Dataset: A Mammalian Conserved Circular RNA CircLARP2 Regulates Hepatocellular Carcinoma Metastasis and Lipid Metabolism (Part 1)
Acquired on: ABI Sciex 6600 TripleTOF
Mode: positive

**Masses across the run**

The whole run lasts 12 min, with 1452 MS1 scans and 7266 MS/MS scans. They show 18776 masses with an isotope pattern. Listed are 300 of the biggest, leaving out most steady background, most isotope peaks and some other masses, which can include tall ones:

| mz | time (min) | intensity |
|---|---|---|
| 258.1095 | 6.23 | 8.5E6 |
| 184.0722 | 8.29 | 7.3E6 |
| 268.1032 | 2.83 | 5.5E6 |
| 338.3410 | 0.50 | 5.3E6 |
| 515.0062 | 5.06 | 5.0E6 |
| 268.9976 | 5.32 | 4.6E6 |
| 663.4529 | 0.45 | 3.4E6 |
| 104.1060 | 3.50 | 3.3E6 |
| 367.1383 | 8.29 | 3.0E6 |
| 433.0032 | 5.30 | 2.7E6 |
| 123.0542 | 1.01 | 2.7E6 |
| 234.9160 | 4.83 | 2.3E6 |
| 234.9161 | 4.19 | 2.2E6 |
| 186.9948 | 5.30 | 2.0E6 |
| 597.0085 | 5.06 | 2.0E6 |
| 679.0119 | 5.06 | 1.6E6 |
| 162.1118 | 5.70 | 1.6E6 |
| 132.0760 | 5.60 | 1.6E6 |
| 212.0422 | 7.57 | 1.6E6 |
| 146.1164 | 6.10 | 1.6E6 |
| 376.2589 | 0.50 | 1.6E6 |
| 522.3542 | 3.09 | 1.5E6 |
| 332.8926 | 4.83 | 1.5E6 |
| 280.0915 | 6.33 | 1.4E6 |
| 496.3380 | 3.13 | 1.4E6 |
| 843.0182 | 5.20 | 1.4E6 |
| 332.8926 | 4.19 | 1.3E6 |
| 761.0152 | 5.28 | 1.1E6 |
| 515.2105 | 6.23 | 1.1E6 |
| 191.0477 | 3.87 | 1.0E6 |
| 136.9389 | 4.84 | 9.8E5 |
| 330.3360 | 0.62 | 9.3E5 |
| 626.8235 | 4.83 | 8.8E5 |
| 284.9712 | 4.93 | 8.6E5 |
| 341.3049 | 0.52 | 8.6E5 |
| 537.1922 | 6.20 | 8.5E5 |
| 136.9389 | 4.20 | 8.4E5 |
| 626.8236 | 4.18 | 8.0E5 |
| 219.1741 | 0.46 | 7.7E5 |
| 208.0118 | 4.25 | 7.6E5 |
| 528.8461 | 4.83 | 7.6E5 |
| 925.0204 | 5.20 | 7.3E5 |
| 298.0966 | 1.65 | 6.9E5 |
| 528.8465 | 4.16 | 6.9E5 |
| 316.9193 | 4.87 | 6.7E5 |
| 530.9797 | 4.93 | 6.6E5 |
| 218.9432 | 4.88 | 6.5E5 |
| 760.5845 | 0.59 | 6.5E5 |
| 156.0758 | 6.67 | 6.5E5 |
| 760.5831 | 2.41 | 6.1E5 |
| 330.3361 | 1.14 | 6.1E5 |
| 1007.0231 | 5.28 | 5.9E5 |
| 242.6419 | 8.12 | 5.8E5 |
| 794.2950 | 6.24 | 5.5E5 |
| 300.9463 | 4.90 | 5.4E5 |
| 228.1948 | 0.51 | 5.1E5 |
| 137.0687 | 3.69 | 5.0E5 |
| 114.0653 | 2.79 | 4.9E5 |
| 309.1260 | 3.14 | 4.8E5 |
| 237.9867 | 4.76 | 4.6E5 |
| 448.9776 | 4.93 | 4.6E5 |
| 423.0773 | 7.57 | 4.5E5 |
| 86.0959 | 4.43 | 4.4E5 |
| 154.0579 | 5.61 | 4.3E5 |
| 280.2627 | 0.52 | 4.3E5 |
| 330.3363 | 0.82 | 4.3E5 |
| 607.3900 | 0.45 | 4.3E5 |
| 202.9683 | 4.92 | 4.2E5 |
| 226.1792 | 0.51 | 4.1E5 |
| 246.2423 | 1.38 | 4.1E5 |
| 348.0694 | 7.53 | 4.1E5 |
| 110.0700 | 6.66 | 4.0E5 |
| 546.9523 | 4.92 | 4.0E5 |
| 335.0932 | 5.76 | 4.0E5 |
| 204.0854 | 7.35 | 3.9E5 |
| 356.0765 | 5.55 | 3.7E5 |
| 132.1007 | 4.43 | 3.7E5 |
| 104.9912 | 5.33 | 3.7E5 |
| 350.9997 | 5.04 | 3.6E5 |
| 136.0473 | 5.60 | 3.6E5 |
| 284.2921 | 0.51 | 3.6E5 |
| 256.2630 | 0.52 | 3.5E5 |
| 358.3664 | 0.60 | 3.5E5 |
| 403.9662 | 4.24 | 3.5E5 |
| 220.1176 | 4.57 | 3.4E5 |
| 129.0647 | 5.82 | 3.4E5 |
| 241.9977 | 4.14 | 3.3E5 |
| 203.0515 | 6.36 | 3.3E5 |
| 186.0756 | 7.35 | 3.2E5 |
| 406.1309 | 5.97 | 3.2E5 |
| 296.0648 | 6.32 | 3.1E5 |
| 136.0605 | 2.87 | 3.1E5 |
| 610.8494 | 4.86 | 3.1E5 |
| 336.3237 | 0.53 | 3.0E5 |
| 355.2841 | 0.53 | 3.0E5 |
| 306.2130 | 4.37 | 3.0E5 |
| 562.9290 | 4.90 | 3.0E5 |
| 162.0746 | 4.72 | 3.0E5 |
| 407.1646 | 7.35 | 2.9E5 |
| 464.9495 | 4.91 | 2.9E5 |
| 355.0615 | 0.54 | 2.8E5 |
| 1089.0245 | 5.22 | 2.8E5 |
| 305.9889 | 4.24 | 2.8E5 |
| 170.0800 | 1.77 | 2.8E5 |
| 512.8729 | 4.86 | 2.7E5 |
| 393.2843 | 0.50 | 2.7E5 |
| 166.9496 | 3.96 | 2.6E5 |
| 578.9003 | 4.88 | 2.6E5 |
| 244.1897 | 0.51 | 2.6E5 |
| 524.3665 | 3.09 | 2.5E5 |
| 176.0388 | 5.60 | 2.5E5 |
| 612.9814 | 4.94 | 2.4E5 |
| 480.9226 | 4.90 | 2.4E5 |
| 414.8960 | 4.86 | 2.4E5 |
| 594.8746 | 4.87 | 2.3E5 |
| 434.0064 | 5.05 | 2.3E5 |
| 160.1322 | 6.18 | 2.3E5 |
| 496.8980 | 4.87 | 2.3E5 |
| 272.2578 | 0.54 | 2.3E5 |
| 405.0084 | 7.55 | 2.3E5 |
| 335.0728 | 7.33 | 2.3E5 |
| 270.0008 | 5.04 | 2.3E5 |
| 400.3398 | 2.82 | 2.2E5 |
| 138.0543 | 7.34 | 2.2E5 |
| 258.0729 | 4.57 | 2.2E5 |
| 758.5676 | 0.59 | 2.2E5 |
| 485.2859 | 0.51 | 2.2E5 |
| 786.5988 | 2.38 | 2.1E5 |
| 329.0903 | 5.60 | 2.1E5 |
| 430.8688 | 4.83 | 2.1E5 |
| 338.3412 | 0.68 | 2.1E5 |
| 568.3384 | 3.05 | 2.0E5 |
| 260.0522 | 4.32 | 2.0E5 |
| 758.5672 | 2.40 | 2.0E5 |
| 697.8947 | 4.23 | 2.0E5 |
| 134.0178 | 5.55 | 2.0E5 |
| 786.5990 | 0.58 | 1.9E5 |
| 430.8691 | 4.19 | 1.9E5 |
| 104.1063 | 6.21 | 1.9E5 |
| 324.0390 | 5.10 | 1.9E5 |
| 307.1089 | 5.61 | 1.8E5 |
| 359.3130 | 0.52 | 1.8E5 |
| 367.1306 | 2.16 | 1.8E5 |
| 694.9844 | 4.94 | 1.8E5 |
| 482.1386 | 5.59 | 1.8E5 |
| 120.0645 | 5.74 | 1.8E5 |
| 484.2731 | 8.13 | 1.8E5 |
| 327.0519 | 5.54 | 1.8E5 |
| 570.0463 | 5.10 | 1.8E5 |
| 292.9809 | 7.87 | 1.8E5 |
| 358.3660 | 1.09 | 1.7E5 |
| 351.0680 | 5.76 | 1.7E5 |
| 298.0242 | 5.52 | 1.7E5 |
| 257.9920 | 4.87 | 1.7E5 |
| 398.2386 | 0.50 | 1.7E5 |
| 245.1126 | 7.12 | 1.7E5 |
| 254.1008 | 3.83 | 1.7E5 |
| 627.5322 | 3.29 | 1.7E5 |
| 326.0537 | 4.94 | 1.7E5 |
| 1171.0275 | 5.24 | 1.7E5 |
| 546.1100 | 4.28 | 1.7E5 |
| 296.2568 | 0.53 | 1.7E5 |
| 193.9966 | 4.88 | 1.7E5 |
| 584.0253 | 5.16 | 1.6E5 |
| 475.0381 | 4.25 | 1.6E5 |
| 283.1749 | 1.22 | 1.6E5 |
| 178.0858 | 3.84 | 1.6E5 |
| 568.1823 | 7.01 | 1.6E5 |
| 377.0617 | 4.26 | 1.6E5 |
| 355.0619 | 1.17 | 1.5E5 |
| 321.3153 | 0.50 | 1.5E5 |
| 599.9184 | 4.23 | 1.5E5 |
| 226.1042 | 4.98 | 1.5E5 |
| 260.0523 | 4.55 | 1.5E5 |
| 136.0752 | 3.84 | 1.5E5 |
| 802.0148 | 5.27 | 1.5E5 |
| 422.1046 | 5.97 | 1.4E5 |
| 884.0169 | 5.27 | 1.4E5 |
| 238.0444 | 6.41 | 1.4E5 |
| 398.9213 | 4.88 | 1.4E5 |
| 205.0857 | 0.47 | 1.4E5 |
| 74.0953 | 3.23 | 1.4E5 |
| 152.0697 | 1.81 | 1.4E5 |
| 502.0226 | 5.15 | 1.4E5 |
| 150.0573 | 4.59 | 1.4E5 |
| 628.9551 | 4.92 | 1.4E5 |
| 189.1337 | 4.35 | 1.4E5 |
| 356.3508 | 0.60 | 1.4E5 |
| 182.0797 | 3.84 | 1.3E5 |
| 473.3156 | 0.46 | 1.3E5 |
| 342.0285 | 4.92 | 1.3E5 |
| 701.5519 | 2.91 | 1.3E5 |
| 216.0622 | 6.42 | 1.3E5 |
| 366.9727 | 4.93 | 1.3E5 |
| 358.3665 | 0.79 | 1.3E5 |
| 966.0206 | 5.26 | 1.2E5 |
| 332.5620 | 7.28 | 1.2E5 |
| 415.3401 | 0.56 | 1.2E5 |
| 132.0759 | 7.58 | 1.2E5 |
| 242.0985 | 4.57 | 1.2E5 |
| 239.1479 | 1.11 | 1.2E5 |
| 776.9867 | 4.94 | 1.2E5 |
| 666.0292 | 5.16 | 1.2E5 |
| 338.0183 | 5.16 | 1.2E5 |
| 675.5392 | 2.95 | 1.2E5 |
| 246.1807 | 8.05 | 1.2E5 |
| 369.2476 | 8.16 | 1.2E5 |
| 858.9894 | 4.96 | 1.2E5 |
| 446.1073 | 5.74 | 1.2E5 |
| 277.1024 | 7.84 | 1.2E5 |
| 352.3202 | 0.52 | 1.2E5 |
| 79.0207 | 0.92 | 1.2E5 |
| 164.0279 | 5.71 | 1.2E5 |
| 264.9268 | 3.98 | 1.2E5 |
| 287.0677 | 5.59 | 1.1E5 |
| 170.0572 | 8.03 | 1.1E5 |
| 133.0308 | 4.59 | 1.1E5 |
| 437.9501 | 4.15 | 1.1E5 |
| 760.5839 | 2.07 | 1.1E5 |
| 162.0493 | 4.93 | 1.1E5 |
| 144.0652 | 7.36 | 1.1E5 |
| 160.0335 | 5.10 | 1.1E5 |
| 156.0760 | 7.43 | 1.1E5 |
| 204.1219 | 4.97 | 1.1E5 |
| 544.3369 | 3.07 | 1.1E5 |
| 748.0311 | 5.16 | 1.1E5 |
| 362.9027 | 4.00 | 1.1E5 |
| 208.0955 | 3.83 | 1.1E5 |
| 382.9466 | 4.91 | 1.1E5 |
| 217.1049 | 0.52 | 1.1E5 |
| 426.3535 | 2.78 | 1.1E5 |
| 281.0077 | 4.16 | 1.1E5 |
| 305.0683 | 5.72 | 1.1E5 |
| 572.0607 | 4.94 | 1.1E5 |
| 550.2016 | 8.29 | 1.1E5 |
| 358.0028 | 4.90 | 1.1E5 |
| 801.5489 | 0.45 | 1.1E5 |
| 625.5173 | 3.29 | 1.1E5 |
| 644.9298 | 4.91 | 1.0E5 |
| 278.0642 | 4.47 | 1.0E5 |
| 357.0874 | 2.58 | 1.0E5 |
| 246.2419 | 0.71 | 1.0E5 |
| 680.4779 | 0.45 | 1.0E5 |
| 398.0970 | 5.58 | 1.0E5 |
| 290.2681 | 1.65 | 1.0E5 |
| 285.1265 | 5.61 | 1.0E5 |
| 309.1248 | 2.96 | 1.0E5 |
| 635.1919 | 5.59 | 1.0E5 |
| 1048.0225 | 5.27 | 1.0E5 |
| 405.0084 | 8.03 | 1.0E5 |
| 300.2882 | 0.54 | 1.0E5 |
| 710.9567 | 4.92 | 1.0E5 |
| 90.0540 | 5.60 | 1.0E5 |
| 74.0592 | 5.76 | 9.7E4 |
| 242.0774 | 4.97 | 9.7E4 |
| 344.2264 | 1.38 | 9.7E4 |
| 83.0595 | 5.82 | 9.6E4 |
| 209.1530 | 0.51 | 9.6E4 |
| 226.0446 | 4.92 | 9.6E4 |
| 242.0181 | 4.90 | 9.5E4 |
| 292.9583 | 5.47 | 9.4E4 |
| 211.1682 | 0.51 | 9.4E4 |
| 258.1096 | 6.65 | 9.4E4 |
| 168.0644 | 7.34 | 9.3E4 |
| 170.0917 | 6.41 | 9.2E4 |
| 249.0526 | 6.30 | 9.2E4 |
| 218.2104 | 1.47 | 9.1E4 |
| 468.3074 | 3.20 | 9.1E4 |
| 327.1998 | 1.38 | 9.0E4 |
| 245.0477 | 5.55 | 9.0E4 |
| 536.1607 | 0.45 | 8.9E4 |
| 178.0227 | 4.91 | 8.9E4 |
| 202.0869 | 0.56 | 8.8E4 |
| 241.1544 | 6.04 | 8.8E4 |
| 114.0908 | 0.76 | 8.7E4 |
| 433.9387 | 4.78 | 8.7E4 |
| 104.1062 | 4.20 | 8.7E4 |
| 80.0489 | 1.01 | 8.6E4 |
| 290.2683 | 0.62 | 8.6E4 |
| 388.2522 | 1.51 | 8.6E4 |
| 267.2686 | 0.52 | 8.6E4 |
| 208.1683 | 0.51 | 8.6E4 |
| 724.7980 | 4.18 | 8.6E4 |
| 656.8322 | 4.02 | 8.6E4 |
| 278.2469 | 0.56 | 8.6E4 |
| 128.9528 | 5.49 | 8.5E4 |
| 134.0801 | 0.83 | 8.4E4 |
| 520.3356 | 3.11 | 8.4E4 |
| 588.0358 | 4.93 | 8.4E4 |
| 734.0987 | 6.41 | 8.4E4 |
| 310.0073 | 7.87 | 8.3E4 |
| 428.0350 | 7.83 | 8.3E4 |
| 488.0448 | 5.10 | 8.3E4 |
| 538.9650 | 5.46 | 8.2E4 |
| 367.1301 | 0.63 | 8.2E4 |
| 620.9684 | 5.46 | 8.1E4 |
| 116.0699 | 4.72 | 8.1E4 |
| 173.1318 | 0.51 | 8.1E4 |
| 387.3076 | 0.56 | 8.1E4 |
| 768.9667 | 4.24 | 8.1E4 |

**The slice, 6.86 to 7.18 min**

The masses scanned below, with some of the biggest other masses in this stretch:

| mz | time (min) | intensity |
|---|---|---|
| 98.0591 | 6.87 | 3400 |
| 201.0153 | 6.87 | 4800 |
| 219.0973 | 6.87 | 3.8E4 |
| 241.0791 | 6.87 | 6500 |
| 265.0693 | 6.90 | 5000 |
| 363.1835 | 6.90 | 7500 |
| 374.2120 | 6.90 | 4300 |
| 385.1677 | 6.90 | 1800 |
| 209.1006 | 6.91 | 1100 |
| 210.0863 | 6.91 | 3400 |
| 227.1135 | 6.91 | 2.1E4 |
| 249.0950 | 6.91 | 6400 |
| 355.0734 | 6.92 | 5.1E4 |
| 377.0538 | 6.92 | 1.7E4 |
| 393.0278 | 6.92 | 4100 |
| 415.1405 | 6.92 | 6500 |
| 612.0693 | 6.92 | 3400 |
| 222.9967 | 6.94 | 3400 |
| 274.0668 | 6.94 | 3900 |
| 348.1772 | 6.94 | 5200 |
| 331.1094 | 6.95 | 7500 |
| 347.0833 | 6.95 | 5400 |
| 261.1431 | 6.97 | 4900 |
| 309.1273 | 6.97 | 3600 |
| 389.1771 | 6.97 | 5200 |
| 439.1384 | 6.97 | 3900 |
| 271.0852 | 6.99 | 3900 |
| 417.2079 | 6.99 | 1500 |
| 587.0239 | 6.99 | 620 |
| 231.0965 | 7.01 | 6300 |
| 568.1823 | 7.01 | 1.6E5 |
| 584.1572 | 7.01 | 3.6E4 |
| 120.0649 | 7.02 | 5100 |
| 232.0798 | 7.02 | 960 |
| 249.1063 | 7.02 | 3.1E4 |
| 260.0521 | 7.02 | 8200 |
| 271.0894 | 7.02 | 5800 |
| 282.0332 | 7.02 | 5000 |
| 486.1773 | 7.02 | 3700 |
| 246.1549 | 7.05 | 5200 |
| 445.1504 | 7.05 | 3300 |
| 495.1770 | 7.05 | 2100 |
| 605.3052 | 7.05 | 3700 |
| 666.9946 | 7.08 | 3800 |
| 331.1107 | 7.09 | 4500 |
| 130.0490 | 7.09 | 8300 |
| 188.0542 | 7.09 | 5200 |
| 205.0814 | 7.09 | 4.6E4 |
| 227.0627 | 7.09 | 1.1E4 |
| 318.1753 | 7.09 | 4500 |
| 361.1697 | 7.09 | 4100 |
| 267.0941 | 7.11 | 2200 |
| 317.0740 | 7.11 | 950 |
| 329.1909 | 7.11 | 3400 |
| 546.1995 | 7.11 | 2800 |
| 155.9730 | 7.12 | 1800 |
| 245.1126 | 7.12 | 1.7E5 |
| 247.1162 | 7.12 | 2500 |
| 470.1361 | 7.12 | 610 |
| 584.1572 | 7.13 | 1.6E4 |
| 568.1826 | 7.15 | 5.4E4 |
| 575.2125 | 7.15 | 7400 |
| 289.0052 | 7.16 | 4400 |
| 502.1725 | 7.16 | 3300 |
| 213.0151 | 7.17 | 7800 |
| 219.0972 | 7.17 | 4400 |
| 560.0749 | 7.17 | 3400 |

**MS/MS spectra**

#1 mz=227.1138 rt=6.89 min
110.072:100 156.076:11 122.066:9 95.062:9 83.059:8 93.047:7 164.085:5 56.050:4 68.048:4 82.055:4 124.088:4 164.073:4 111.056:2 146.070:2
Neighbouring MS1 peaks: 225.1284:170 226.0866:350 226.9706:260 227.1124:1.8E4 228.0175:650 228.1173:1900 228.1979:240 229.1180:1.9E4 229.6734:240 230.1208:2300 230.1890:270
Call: Neutral formula C9H14N4O3 ([M+H]+); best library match Carnosine, SMILES NCCC(=O)NC(Cc1c[nH]cn1)C(=O)O. (Organic acids and derivatives > Peptidomimetics).
Peak assignments:
- 56.050 C3H6N+
- 68.048 C4H6N+
- 83.059 C4H7N2+
- 110.072 C5H8N3+ histidine immonium
- 111.056 C5H7N2O+
- 146.070 C8H8N3+
- 156.076 C6H10N3O2+ loss of C3H5NO

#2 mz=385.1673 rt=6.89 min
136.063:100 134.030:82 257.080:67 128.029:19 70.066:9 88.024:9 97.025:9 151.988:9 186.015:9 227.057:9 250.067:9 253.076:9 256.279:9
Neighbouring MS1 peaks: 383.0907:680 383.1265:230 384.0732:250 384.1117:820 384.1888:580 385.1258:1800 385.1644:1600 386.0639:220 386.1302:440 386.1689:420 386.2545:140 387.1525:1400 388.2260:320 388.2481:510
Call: C14H26N4NaO7+; most likely C14H26N4O7 as [M+Na]+. No structure assigned. This ion alone may not settle the call.
Peak assignments:
- 70.066 C4H8N+
- 227.057 C10H11O6+

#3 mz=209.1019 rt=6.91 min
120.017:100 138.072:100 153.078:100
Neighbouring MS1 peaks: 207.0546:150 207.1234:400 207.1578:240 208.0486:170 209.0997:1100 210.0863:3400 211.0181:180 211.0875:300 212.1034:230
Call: Ion formula probably C9H13N4O2+. This ion alone may not settle the call. Some main peaks are unassigned, so the spectrum may be mixed.

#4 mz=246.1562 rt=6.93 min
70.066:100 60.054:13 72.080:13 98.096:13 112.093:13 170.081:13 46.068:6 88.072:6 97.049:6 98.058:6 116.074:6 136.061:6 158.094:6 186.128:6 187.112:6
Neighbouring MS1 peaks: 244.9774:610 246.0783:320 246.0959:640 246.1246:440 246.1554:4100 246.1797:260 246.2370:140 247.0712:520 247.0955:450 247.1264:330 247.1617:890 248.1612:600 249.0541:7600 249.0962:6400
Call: C9H20N5O3+; most likely C9H19N5O3 as [M+H]+. No structure assigned. Likely class: Carboxylic acids and derivatives.
Structure candidates for C9H19N5O3 [M+H]+, most likely first:
- Arginylalanine, CC(NC(=O)C(N)CCCNC(=N)N)C(=O)O (42%)
- alanylarginine, CC(N)C(=O)NC(CCCN=C(N)N)C(=O)O (5%)
- something else (53%)
Peak assignments:
- 70.066 C4H8N+
- 72.080 C4H10N+
- 98.096 C6H12N+

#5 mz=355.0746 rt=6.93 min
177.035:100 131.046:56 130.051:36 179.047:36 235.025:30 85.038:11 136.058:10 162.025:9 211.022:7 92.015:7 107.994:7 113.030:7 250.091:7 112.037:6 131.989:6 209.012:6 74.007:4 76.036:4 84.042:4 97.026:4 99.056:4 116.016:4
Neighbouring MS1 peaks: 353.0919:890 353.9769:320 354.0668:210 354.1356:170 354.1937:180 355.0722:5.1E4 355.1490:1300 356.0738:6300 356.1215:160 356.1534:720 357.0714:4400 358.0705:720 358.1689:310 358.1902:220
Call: Likely Cys-Gly disulfide, NC(CSSCC(N)C(=O)NCC(=O)O)C(=O)NCC(=O)O or a close isomer (C10H18N4O6S2, [M+H]+). Likely class: Carboxylic acids and derivatives.
Peak assignments:
- 74.007 C2H4NS+
- 85.038 C3H5N2O+
- 99.056 C4H7N2O+
- 116.016 C4H6NOS+
- 130.051 C5H8NO3+
- 131.046 C4H7N2O3+
- 179.047 C5H11N2O3S+

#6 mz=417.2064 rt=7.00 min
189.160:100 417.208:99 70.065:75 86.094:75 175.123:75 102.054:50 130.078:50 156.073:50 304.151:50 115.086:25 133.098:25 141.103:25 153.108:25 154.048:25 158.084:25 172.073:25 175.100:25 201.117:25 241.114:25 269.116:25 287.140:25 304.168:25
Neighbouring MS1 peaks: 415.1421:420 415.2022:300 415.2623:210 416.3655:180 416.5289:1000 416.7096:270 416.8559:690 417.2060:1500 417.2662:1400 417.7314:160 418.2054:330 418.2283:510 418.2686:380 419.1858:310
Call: By mass alone: 141.103 C7H13N2O+, 115.086 C5H11N2O+, 102.054 C4H8NO2+, 70.065 C4H8N+. Commonly read as 70.065 (proline immonium), though other structures fit. The spectrum may be mixed.

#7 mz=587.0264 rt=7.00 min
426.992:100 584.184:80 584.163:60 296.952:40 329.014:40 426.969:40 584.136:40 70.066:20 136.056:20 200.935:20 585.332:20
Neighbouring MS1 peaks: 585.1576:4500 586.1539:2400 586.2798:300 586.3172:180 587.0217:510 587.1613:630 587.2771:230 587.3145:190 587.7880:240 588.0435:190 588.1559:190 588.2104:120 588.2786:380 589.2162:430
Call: Ion formula probably C15H22N2NaO17P2+. The spectrum may be mixed.
Structure candidates for C15H22N2O17P2 [M+Na]+, most likely first:
- O=C1C(O)C(CO)OC(OP(=O)(O)OP(=O)(O)OCC2OC(n3ccc(=O)[nH]c3=O)C(O)C2O)C1O (22%)
- O=CC1OC(OP(=O)(O)OP(=O)(O)OCC2OC(n3ccc(=O)[nH]c3=O)C(O)C2O)C(O)C(O)C1O (10%)
- something else (68%)
Peak assignments:
- 70.066 C4H8N+
- 200.935 C2H3O7P2+

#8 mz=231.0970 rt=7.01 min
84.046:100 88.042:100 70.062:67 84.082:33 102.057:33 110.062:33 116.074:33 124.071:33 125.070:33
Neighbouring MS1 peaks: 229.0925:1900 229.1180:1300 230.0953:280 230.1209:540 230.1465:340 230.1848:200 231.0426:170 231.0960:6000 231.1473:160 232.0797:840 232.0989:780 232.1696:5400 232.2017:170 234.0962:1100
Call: Ion formula probably C9H15N2O5+. This scan alone may not settle the call. Some main peaks are unassigned, so the spectrum may be mixed.

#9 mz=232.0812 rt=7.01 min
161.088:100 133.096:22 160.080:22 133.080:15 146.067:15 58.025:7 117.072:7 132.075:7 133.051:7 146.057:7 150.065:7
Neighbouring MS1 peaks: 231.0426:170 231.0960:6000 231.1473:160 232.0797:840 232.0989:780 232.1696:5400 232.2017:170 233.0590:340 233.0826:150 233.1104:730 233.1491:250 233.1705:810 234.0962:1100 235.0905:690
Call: Ion formula probably C9H14NO6+. This ion alone may not settle the call. Some main peaks are unassigned, so the spectrum may be mixed. The spectrum may be mixed.

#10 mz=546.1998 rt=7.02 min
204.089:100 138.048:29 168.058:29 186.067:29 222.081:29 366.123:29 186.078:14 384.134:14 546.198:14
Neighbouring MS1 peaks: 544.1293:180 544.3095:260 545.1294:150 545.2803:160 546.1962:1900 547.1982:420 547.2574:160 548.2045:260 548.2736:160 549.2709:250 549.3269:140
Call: The ion is C20H36NO16+. This scan alone may not settle the call. Some main peaks are unassigned, so the spectrum may be mixed.

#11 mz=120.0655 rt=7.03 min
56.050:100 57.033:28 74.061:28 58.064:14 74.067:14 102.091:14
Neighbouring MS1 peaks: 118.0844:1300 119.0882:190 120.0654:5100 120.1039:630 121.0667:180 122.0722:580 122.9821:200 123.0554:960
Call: C4H10NO3+; most likely C4H9NO3 as [M+H]+. No structure assigned. Likely class: Carboxylic acids and derivatives.
Structure candidates for C4H9NO3 [M+H]+, most likely first:
- threonine, CC(O)C(N)C(=O)O (31%)
- N-(1,1-dihydroxypropan-2-yl)formamide, CC(NC=O)C(O)O (4%)
- N-(1,2-dihydroxypropyl)formamide, CC(O)C(O)NC=O (3%)
- something else (62%)
Peak assignments:
- 56.050 C3H6N+ loss of CH2O2 + H2O
- 57.033 C3H5O+ loss of CH5NO2
- 58.064 C3H8N+ loss of CH2O3
- 74.061 C3H8NO+ loss of CH2O2

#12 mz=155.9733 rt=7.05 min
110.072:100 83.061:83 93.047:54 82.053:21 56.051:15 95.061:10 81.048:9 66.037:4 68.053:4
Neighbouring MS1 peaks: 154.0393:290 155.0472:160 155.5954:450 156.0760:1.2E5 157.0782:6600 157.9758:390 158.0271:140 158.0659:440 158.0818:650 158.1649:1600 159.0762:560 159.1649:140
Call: Unassigned. The spectrum may be mixed.

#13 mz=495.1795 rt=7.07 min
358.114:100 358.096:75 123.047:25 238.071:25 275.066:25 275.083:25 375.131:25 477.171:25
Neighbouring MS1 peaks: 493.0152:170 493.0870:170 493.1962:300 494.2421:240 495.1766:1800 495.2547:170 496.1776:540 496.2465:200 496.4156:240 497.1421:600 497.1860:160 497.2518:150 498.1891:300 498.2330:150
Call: Candidate ion formulas, none certain: C23H31N2O8S+ 0.30. Precursor loses H2O to 477.171.

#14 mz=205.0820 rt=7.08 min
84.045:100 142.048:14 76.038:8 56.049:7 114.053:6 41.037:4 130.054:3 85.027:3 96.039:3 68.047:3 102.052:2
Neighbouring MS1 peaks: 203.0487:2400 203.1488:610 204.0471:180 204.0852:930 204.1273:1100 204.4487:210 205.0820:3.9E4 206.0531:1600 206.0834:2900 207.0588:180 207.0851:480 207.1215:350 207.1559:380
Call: Ion formula probably C7H13N2O5+. This ion alone may not settle the call.
Peak assignments:
- 41.037 C3H5+
- 56.049 C3H6N+
- 84.045 C4H6NO+

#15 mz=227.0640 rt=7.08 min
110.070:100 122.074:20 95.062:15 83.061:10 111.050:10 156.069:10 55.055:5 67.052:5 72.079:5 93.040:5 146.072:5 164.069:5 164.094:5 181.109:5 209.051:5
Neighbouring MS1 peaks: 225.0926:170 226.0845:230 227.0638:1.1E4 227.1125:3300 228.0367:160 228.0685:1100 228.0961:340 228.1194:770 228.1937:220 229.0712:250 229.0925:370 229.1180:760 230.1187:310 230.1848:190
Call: [M+Na]+ of C7H12N2O5, probably Glutamylglycine, NC(CCC(=O)NCC(=O)O)C(=O)O. Likely class: Carboxylic acids and derivatives. This ion alone may not settle the call.
Peak assignments:
- 55.055 C4H7+
- 83.061 C4H7N2+
- 209.051 C7H10N2NaO4+ loss of H2O

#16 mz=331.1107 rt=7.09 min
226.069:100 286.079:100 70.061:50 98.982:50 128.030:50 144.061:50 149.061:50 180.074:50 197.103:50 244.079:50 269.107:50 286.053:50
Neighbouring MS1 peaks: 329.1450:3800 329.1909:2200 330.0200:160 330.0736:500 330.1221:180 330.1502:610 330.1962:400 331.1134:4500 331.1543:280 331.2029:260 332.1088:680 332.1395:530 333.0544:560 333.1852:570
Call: Ion formula probably C11H20N2NaO8+. This ion alone may not settle the call.
Peak assignments:
- 128.030 C3H7NNaO3+
- 149.061 C9H9O2+
- 197.103 C7H17O6+
- 286.053 C9H13NNaO8+ loss of C2H7N

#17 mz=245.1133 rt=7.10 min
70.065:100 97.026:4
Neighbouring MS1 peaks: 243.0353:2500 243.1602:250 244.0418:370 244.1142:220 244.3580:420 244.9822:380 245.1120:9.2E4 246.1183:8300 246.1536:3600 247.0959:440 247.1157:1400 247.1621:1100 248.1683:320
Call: [M+H]+ of C10H16N2O5; a weak lead is Prolylglutamic acid, O=C(O)CCC(NC(=O)C1CCCN1)C(=O)O or something close to it. Likely class: Carboxylic acids and derivatives.
Peak assignments:
- 70.065 C4H8N+

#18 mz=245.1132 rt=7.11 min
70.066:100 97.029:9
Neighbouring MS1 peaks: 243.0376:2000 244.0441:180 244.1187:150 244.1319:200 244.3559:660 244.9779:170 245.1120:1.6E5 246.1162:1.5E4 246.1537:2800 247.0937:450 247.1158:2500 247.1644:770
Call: [M+H]+ of C10H16N2O5; a weak lead is Prolylglutamic acid, O=C(O)CCC(NC(=O)C1CCCN1)C(=O)O or something close to it. Likely class: Carboxylic acids and derivatives.
Peak assignments:
- 70.066 C4H8N+
- 97.029 C5H5O2+

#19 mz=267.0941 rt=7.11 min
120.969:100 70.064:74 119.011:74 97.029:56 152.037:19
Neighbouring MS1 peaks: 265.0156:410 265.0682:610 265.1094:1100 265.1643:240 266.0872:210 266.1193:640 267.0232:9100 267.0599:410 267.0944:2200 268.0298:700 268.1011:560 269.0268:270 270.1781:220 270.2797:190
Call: Appears at about the same time as scan 17, and the two masses fit one molecule, C10H16N2O5, as [M+H]+ there and [M+Na]+ here. That would make the ion C10H16N2NaO5+.
Peak assignments:
- 70.064 C4H8N+
- 97.029 C5H5O2+

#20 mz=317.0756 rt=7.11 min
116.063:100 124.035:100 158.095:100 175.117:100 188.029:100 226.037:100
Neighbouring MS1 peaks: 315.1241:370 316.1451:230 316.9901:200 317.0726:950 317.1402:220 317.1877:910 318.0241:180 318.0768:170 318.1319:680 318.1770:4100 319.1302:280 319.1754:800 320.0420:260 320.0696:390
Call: C10H18N2NaO6S+; most likely C10H18N2O6S as [M+Na]+. No structure assigned. Likely class: Carboxylic acids and derivatives. This ion alone may not settle the call.
Peak assignments:
- 158.095 C9H13NNa+
- 226.037 C6H12NO6S+ loss of C4H6NNa

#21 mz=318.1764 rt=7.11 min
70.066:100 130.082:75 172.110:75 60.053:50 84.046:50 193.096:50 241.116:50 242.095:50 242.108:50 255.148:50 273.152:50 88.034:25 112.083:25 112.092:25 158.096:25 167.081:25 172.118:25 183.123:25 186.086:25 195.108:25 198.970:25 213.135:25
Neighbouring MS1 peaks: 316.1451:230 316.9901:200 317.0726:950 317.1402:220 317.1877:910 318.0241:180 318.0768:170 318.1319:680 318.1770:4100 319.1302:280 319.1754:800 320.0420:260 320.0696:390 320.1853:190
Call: Precursor loses C6H10O4 to 172.118. By mass alone: 70.066 C4H8N+. Commonly read as 70.066 (proline immonium), though other structures fit.

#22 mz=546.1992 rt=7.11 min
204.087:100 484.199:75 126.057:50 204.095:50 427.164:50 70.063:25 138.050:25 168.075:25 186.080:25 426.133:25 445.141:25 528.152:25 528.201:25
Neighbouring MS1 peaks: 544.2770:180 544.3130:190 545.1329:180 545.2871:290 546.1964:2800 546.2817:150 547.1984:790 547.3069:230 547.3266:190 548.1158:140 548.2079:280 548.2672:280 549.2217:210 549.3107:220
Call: [M+H]+ of C20H35NO16; a weak lead is beta-Galp-(1->4)-Glcp-(1->3)-GalpNAc, CC(=O)NC1C(O)OC(CO)C(O)C1OC1OC(CO)C(OC2OC(CO)C(O)C(O)C2O)C(O)C1O or something close to it. Likely class: Organooxygen compounds. This scan alone may not settle the call.
Peak assignments:
- 204.087 C8H14NO5+
- 484.199 C19H34NO13+ loss of CH2O3

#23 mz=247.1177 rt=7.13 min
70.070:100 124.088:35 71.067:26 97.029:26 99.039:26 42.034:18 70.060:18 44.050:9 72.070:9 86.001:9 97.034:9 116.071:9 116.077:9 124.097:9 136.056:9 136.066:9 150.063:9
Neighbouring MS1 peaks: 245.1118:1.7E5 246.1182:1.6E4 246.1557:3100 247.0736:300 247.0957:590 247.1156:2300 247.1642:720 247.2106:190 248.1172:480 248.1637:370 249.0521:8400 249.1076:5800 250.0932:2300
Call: By mass alone: 116.071 C5H10NO2+, 44.050 C2H6N+, 42.034 C2H4N+. The spectrum may be mixed.

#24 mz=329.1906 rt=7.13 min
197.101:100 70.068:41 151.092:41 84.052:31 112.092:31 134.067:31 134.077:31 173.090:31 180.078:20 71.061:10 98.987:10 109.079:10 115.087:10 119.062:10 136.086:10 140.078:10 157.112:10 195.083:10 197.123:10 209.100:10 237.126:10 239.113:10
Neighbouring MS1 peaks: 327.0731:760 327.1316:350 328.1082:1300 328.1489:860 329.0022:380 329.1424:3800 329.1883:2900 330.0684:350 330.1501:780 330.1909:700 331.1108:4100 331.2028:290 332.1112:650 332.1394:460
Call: By mass alone: 115.087 C5H11N2O+, 71.061 C3H7N2+. The spectrum may be mixed.

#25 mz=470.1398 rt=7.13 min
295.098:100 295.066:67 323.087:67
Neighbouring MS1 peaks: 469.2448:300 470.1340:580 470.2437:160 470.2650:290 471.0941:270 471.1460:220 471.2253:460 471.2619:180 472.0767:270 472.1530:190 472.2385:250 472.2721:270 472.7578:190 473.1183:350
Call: Tentatively N=c1nc(O)c2nc(CN(C=O)c3ccc(C(=O)NC(CCC(=O)O)C(=O)O)cc3)cnc2[nH]1 (C20H19N7O7, [M+H]+).
Structure candidates for C20H19N7O7 [M+H]+, most likely first:
- N=c1nc(O)c2nc(CN(C=O)c3ccc(C(=O)NC(CCC(=O)O)C(=O)O)cc3)cnc2[nH]1 (55%)
- something else (45%)
Peak assignments:
- 295.066 C11H11N4O6+

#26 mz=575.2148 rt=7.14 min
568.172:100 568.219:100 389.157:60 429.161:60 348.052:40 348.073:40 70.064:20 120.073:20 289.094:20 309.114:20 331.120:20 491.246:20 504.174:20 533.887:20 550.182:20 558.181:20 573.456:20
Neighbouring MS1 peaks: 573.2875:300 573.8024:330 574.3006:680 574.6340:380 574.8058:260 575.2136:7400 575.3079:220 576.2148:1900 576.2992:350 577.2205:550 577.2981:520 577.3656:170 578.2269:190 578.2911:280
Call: Precursor loses C6H10O4 to 429.161. By mass alone: 70.064 C4H8N+. Commonly read as 70.064 (proline immonium), though other structures fit.

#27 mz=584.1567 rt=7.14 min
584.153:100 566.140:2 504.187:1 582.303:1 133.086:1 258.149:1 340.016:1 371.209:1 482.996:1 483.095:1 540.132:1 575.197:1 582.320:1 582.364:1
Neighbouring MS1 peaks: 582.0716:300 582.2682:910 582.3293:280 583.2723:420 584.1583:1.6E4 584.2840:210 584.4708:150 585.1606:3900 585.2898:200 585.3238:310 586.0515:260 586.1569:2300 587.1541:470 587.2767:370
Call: Elutes with scan 22, and the two masses fit one molecule, C20H35NO16, as [M+H]+ there and [M+K]+ here. The ion is then C20H35KNO16+.

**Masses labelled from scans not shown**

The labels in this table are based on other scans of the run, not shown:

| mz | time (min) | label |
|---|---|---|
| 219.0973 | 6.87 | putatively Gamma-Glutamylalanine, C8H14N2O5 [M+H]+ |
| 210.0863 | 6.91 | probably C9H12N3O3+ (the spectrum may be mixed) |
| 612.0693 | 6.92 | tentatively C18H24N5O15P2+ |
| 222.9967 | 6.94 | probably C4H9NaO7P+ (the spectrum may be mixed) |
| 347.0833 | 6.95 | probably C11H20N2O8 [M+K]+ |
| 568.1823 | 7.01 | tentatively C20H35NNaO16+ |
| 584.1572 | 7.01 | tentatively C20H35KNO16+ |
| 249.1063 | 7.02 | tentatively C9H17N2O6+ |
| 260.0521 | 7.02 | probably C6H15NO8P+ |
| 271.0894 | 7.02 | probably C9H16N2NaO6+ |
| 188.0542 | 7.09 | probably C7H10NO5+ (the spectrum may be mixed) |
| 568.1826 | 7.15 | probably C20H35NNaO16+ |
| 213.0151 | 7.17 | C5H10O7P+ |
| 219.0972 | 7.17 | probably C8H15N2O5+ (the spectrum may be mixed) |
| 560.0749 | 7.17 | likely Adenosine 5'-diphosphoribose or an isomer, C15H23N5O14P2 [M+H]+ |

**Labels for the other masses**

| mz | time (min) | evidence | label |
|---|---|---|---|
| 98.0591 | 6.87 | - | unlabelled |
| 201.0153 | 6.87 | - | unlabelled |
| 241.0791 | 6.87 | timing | probably [M+Na]+ of the molecule that gives 219.0973 (putatively Gamma-Glutamylalanine) |
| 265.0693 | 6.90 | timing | probably [M+K]+ of the molecule that gives 227.1135 (putatively Carnosine) |
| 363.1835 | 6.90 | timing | probably [M+H]+ of the molecule that gives 385.1677 (C14H26N4O7) |
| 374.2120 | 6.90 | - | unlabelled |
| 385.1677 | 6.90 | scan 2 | probably C14H26N4O7 [M+Na]+ |
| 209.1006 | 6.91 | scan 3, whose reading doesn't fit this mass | unlabelled |
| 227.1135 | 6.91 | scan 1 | putatively Carnosine, C9H14N4O3 [M+H]+ |
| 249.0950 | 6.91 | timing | probably [M+Na]+ of the molecule that gives 227.1135 (putatively Carnosine) |
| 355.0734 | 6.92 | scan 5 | likely Cys-Gly disulfide or an isomer, C10H18N4O6S2 [M+H]+ |
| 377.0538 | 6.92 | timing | probably [M+Na]+ of the molecule that gives 355.0734 (likely Cys-Gly disulfide or an isomer) |
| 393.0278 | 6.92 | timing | probably [M+K]+ of the molecule that gives 355.0734 (likely Cys-Gly disulfide or an isomer) |
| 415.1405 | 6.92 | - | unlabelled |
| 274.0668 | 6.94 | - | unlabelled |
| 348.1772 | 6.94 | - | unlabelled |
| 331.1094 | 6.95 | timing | probably [M+Na]+ of the molecule that gives 347.0833 (C11H20N2O8) |
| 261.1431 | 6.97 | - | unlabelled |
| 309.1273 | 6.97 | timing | probably [M+H]+ of the molecule that gives 347.0833 (C11H20N2O8) |
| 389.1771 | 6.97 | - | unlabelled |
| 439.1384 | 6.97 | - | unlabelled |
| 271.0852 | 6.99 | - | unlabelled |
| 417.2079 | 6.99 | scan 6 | unlabelled |
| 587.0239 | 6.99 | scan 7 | tentatively C15H22N2NaO17P2+ (the spectrum may be mixed) |
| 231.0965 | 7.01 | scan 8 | tentatively C9H15N2O5+ (the spectrum may be mixed) |
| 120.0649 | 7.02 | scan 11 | probably C4H9NO3 [M+H]+ |
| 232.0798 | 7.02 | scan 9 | tentatively C9H14NO6+ (the spectrum may be mixed) |
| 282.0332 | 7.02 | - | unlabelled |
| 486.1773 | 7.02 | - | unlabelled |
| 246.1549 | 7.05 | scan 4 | probably C9H19N5O3 [M+H]+ |
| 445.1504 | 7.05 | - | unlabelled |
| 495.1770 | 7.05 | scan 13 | unlabelled |
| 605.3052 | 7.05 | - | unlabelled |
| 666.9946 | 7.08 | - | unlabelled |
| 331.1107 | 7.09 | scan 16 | tentatively C11H20N2NaO8+ |
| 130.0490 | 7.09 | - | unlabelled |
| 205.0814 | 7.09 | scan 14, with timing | probably [M+H]+ of the molecule that gives 227.0627 (likely Glutamylglycine) |
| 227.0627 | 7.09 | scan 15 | likely Glutamylglycine, C7H12N2O5 [M+Na]+ |
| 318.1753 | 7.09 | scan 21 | unlabelled |
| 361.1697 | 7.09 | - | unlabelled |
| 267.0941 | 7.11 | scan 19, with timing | probably [M+Na]+ of the molecule that gives 245.1126 (tentatively Prolylglutamic acid or an isomer) |
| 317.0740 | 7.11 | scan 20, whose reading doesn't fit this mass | unlabelled |
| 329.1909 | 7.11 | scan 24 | unlabelled |
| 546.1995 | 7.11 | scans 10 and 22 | tentatively beta-Galp-(1->4)-Glcp-(1->3)-GalpNAc or an isomer, C20H35NO16 [M+H]+ |
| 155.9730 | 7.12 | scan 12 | unlabelled |
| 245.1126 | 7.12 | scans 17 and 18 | tentatively Prolylglutamic acid or an isomer, C10H16N2O5 [M+H]+ |
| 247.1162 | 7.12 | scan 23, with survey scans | probably an isotope peak of 245.1126 |
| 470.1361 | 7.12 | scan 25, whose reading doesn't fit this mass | unlabelled |
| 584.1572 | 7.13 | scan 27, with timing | probably [M+K]+ of the molecule that gives 546.1995 (tentatively beta-Galp-(1->4)-Glcp-(1->3)-GalpNAc or an isomer) |
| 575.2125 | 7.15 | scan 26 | unlabelled |
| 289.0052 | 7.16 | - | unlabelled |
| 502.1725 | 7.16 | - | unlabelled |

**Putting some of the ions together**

- At 6.87 min, 2 masses probably come from one molecule, putatively Gamma-Glutamylalanine (C8H14N2O5): 219.0973 [M+H]+ and 241.0791 [M+Na]+.
- At 6.90 min, 2 masses probably come from one molecule, C14H26N4O7: 385.1677 [M+Na]+ and 363.1835 [M+H]+.
- At 6.91 min, 3 masses probably come from one molecule, putatively Carnosine (C9H14N4O3): 227.1135 [M+H]+, 249.0950 [M+Na]+ and 265.0693 [M+K]+.
- At 6.92 min, 3 masses probably come from one molecule, likely Cys-Gly disulfide or an isomer (C10H18N4O6S2): 355.0734 [M+H]+, 377.0538 [M+Na]+ and 393.0278 [M+K]+.
- At 6.95 min, 3 masses probably come from one molecule, C11H20N2O8: 347.0833 [M+K]+, 309.1273 [M+H]+ and 331.1094 [M+Na]+.
- At 7.09 min, 2 masses probably come from one molecule, likely Glutamylglycine (C7H12N2O5): 227.0627 [M+Na]+ and 205.0814 [M+H]+.
- At 7.11 min, 2 masses probably come from one molecule, tentatively beta-Galp-(1->4)-Glcp-(1->3)-GalpNAc or an isomer (C20H35NO16): 546.1995 [M+H]+ and 584.1572 [M+K]+.
- At 7.12 min, 2 masses probably come from one molecule, tentatively Prolylglutamic acid or an isomer (C10H16N2O5): 245.1126 [M+H]+ and 267.0941 [M+Na]+.